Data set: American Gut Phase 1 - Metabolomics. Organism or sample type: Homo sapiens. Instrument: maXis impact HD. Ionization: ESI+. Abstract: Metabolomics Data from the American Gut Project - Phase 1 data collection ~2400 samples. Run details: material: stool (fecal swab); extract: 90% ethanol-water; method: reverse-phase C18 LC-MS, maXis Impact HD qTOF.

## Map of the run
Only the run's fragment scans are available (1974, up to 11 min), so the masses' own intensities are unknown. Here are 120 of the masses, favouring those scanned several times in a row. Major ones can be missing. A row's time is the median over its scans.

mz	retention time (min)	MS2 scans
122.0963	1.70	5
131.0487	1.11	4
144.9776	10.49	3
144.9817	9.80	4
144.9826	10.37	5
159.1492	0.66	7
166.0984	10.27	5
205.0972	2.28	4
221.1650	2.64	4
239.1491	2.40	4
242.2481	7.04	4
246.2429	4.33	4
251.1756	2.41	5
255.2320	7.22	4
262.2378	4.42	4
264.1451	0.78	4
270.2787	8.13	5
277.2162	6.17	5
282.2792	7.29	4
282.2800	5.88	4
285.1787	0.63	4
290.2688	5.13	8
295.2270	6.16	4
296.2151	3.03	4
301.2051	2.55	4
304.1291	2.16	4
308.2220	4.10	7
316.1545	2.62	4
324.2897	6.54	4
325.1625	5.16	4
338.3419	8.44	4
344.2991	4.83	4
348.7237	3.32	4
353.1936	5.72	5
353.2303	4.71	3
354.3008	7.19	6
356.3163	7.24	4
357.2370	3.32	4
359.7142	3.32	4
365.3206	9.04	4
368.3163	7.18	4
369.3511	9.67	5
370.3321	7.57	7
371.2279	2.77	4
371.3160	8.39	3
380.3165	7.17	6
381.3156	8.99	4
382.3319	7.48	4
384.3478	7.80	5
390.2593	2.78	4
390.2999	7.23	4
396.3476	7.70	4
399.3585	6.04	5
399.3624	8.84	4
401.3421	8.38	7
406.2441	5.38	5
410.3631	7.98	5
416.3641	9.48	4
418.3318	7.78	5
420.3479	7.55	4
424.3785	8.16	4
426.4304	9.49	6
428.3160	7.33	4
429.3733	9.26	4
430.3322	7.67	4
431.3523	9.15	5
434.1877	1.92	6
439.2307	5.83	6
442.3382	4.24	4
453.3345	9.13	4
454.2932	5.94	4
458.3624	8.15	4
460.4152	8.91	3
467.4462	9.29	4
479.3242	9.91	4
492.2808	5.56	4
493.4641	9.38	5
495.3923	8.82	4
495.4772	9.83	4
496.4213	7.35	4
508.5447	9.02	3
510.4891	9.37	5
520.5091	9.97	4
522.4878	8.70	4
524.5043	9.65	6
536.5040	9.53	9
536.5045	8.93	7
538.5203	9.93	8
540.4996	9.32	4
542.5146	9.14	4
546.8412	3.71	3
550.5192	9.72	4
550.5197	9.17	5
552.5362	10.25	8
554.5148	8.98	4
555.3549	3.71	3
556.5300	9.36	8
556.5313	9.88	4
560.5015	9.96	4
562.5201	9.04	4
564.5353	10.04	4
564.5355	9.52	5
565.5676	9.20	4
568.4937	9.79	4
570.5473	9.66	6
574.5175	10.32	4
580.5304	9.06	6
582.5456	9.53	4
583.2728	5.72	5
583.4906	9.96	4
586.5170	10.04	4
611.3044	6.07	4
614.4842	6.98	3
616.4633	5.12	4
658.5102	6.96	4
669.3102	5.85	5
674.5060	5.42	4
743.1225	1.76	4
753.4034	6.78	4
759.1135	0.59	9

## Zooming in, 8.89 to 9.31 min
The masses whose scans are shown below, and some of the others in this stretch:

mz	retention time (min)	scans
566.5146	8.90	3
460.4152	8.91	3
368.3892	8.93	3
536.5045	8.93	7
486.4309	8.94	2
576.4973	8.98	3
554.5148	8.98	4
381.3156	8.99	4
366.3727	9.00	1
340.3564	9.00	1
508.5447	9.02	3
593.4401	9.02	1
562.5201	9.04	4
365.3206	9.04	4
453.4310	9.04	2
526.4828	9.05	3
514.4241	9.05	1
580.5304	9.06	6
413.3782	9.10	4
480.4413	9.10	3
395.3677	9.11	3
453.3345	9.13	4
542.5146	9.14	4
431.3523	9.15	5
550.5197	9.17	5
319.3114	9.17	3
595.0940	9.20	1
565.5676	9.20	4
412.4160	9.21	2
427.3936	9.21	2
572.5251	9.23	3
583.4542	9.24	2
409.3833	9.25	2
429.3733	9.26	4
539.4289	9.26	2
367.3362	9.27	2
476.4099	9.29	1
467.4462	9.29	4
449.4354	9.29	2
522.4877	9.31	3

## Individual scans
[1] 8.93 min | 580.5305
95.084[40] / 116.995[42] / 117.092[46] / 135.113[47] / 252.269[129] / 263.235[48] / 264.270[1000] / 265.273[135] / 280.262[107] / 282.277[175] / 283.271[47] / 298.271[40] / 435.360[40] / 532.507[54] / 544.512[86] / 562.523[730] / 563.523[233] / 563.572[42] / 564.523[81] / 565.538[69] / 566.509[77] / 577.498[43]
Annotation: The ion is C36H70NO4+. This scan alone may not settle the call.

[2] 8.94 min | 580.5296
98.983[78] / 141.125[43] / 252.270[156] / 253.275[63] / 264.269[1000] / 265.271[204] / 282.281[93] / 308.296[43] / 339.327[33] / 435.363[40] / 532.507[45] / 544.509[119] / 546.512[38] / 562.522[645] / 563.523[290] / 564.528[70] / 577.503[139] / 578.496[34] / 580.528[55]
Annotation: Losses from the precursor: 2 H2O to 544.509. The ion is C36H70NO4+. This scan alone may not settle the call.

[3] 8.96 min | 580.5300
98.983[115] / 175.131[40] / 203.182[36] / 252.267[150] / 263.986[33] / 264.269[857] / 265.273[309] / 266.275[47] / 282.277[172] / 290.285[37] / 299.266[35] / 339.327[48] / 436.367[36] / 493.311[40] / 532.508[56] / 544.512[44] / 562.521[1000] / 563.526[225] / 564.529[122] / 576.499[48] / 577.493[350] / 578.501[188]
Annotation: Fragment formulas: 562.521 C36H68NO3+, 264.269 C18H34N+. C36H70NO4+; most likely C36H69NO4 as [M+H]+. No structure assigned. Estimated probability 0.95. Class: Sphingolipids.

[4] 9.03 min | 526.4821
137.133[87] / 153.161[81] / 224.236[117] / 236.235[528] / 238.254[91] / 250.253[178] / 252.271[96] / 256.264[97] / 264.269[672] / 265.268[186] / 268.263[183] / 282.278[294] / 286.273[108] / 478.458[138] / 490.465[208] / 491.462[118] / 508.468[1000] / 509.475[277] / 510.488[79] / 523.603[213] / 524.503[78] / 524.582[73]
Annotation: Fragments: 282.278 C18H36NO+, 268.263 C17H34NO+, 250.253 C17H32N+. Ion formula probably C32H64NO4+.

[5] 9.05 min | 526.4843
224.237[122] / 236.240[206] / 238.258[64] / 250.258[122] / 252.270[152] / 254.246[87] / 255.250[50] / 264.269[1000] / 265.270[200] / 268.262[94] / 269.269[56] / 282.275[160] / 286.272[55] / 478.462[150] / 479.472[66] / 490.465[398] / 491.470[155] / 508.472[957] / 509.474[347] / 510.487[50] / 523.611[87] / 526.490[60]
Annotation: Losses from the precursor: H2O to 508.472. The ion is C32H64NO4+. This scan alone may not settle the call. Estimated probability 0.96.

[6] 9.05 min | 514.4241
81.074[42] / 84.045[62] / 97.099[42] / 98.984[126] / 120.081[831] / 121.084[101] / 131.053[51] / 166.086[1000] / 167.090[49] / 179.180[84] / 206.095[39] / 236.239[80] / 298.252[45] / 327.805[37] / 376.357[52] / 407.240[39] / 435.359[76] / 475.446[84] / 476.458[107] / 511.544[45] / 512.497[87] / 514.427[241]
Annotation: Assigned ions: 166.086 C9H12NO2+, 120.081 C8H10N+, 84.045 C4H6NO+. Ion formula probably C33H56NO3+. Estimated probability 0.64. Class: Carboxylic acids and derivatives.

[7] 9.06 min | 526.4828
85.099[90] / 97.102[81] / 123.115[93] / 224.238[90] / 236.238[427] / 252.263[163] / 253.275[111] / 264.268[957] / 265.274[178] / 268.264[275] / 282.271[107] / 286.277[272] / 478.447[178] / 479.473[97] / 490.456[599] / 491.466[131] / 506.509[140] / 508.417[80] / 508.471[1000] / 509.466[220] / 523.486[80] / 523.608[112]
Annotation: Fragment formulas: 508.471 C32H62NO3+, 264.268 C18H34N+. The ion is C32H64NO4+. Estimated probability 0.98.

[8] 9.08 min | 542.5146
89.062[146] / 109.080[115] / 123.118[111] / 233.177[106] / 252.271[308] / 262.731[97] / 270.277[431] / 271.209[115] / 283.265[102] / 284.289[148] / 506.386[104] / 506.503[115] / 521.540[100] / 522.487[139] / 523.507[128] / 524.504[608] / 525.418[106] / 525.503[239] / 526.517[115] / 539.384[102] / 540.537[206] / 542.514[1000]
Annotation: Losses from the precursor: H2O to 524.504. C33H68NO4+; most likely C33H67NO4 as [M+H]+. No structure assigned.

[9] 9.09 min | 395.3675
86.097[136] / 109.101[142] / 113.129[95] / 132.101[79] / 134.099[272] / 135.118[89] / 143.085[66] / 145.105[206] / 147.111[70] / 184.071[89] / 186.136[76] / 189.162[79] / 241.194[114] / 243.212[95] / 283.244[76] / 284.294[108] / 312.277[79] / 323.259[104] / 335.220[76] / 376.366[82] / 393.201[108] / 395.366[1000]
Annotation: Fragments with one fitting formula: 109.101 C8H13+, 86.097 C5H12N+. Formula: undetermined. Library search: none.

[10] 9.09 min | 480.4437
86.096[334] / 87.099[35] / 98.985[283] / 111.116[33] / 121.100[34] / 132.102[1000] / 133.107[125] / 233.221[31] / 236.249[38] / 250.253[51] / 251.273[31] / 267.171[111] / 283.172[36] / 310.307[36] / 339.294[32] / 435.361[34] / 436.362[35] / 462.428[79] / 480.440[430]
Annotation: Fragments: 250.253 C17H32N+, 132.102 C6H14NO2+, 86.096 C5H12N+. C30H58NO3+; most likely C30H57NO3 as [M+H]+. No structure assigned. Estimated probability 0.95. Class: Carboxylic acids and derivatives.

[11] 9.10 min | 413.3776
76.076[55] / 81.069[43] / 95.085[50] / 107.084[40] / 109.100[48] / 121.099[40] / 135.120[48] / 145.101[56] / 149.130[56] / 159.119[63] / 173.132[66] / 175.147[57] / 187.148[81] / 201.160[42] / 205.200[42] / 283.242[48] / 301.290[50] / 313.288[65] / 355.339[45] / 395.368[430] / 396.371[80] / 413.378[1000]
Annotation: Assigned product ions: 395.368 C29H47+, 187.148 C14H19+, 173.132 C13H17+. The ion is C29H49O+. Estimated probability 0.99. Class: Steroids and steroid derivatives.
Ranked candidates for C29H48O [M+H]+:
24-Methylenelophenol, C=C(CCC(C)C1CCC2C3=CCC4C(C)C(O)CCC4(C)C3CCC21C)C(C)C (0.13)
CC(C)CCCC(C)C1CCC2C3=CC=C4C(C)(C)C(O)CCC4(C)C3CCC21C (0.12)
C=C(C)C(CC)CCC(C)C1CCC2C3CC=C4CCCC(O)C4(C)C3CCC12C (0.07)
C=CC(C)C(C)CCC(C)C1CCC2C3CC=C4CC(O)CCC4(C)C3CCC12C (0.03)
something else (0.65)

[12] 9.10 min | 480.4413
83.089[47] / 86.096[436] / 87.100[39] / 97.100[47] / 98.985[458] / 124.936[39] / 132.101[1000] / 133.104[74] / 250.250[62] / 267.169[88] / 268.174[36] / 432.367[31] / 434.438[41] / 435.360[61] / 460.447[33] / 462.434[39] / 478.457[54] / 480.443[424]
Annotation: Fragment formulas: 132.101 C6H14NO2+, 86.096 C5H12N+. C30H58NO3+; most likely C30H57NO3 as [M+H]+. No structure assigned. Estimated probability 0.95. Class: Carboxylic acids and derivatives.

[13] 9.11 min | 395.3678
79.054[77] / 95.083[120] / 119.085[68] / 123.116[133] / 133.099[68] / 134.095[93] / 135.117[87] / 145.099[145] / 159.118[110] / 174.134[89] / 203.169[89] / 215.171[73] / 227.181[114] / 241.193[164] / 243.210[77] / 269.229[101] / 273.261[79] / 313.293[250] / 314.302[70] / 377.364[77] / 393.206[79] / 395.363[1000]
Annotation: Fragments with one fitting formula: 174.134 C6H16N5O+, 135.117 C10H15+, 123.116 C9H15+, 119.085 C9H11+, 79.054 C6H7+. Formula: undetermined. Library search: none.

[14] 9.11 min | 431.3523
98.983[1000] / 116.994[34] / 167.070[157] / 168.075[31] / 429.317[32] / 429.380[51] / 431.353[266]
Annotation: Ion formula probably C28H47O3+. This scan alone may not settle the call. Much of the strong signal is not assigned to this ion.

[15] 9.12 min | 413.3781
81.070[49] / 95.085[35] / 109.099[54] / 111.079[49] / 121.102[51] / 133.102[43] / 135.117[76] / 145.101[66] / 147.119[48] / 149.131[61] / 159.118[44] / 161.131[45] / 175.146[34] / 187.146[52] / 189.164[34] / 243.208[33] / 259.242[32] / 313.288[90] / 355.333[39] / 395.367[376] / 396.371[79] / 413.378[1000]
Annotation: Assigned ions: 395.367 C29H47+, 313.288 C23H37+. The ion is C29H49O+. Estimated probability 1.00.
Ranked candidates for C29H48O [M+H]+:
24-Methylenelophenol, C=C(CCC(C)C1CCC2C3=CCC4C(C)C(O)CCC4(C)C3CCC21C)C(C)C (0.09)
C=CCC(C)CCCC(C)C1CCC2C3CC=C4CC(O)CCC4(C)C3CCC12C (0.06)
something else (0.85)

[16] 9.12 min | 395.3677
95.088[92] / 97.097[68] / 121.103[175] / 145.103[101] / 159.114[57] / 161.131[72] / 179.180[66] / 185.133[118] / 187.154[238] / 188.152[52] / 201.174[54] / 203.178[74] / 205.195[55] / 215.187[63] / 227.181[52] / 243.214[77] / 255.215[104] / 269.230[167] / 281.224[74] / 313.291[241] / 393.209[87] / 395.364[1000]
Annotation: Formula: undetermined. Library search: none.

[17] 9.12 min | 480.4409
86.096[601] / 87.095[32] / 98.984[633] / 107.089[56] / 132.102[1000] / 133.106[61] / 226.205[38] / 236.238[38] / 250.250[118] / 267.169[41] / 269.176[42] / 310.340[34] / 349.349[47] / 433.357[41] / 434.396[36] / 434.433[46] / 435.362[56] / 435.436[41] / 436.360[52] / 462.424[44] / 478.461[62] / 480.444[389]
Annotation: Peaks explained: 434.433 C29H56NO+, 132.102 C6H14NO2+, 86.096 C5H12N+. C30H58NO3+; most likely C30H57NO3 as [M+H]+. No structure assigned. Estimated probability 0.95. Class: Carboxylic acids and derivatives.

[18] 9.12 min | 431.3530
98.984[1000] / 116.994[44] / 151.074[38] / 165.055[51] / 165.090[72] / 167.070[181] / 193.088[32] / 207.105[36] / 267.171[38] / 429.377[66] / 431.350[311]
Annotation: Ion formula probably C28H47O3+. This scan alone may not settle the call. Much of the strong signal is not assigned to this ion.

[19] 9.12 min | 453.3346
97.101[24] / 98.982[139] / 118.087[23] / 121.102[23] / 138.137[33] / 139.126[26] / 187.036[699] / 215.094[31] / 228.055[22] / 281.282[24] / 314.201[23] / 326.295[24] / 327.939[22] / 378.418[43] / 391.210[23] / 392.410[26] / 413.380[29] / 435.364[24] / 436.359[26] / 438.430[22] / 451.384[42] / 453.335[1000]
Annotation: Ion formula probably C30H45O3+. This scan alone may not settle the call.

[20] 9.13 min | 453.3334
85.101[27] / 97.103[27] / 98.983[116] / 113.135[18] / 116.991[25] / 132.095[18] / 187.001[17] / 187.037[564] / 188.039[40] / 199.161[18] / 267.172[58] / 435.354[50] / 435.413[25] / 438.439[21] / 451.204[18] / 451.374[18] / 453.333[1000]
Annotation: Ion formula probably C28H46NaO3+. This ion alone may not settle the call. Estimated probability 0.81.

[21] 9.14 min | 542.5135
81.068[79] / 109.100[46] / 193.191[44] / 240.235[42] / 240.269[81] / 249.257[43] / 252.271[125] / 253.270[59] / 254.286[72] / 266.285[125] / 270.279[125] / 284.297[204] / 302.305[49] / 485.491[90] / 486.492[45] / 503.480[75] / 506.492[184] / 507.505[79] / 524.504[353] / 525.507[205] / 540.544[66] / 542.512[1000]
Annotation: Losses from the precursor: H2O to 524.504, 2 H2O to 506.492. Fragment formulas: 524.504 C33H66NO3+, 506.492 C33H64NO2+, 266.285 C18H36N+. C33H68NO4+; most likely C33H67NO4 as [M+H]+. No structure assigned.

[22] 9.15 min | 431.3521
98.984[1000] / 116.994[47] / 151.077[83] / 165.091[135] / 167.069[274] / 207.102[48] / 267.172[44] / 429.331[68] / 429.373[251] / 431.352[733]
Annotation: Ion formula probably C28H47O3+. This scan alone may not settle the call. Much of the strong signal is not assigned to this ion.

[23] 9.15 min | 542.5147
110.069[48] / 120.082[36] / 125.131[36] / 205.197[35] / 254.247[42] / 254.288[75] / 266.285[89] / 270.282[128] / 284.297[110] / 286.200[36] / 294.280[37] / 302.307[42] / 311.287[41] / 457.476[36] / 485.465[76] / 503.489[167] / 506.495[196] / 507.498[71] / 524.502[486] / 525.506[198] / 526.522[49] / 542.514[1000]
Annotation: Losses from the precursor: H2O to 524.502. Fragments: 524.502 C33H66NO3+, 294.280 C19H36NO+, 254.247 C16H32NO+. C33H68NO4+; most likely C33H67NO4 as [M+H]+. No structure assigned.

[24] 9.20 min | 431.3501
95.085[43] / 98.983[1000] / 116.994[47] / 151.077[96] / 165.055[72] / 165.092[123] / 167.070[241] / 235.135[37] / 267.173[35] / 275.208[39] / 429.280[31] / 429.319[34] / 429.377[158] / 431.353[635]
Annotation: Ion formula probably C28H47O3+. This scan alone may not settle the call. Much of the strong signal is not assigned to this ion.

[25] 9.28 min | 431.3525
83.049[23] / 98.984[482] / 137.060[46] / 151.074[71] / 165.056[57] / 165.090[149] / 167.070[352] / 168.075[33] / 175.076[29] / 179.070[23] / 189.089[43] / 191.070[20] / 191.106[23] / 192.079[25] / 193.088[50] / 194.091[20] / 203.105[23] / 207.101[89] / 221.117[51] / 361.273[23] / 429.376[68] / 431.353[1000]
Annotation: Ion formula probably C28H47O3+. This scan alone may not settle the call.

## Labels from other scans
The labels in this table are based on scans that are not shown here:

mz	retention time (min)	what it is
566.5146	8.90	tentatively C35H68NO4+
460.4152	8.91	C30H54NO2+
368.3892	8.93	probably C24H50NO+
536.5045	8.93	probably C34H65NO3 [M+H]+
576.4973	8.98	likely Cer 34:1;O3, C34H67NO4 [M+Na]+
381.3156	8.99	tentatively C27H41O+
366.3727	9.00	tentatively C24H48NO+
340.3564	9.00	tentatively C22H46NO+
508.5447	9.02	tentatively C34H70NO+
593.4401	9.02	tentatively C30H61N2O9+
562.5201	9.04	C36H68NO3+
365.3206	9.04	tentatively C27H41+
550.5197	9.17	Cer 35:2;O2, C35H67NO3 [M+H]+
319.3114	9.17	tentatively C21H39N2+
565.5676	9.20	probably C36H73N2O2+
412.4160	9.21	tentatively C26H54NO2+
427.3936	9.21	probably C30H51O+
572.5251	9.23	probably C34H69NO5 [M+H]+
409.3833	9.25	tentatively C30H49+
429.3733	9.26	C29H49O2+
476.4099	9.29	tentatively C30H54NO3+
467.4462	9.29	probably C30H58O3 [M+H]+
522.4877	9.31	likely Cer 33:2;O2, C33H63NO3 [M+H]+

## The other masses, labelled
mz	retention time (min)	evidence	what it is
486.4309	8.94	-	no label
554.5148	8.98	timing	probably [M+H]+ of the molecule that gives 576.4973 (likely Cer 34:1;O3)
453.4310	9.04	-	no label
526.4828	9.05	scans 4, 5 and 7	tentatively C32H64NO4+
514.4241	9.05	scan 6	tentatively C33H56NO3+
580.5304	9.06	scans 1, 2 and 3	probably C36H69NO4 [M+H]+
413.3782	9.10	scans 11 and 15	C29H49O+
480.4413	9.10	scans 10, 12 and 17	probably C30H57NO3 [M+H]+
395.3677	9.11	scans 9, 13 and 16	no label
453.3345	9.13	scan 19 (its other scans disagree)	tentatively C30H45O3+
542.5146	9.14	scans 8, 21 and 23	probably C33H67NO4 [M+H]+
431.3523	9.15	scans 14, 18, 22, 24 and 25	tentatively C28H47O3+ (the spectrum may be mixed)
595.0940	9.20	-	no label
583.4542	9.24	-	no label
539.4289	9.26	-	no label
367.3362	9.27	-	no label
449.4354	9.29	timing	probably [M+H-H2O]+ of the molecule that gives 467.4462 (C30H58O3)

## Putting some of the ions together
- At 8.98 min, 2 masses probably come from one molecule, likely Cer 34:1;O3 (C34H67NO4): 576.4973 [M+Na]+ and 554.5148 [M+H]+.
- At 9.29 min, 2 masses probably come from one molecule, C30H58O3: 467.4462 [M+H]+ and 449.4354 [M+H-H2O]+.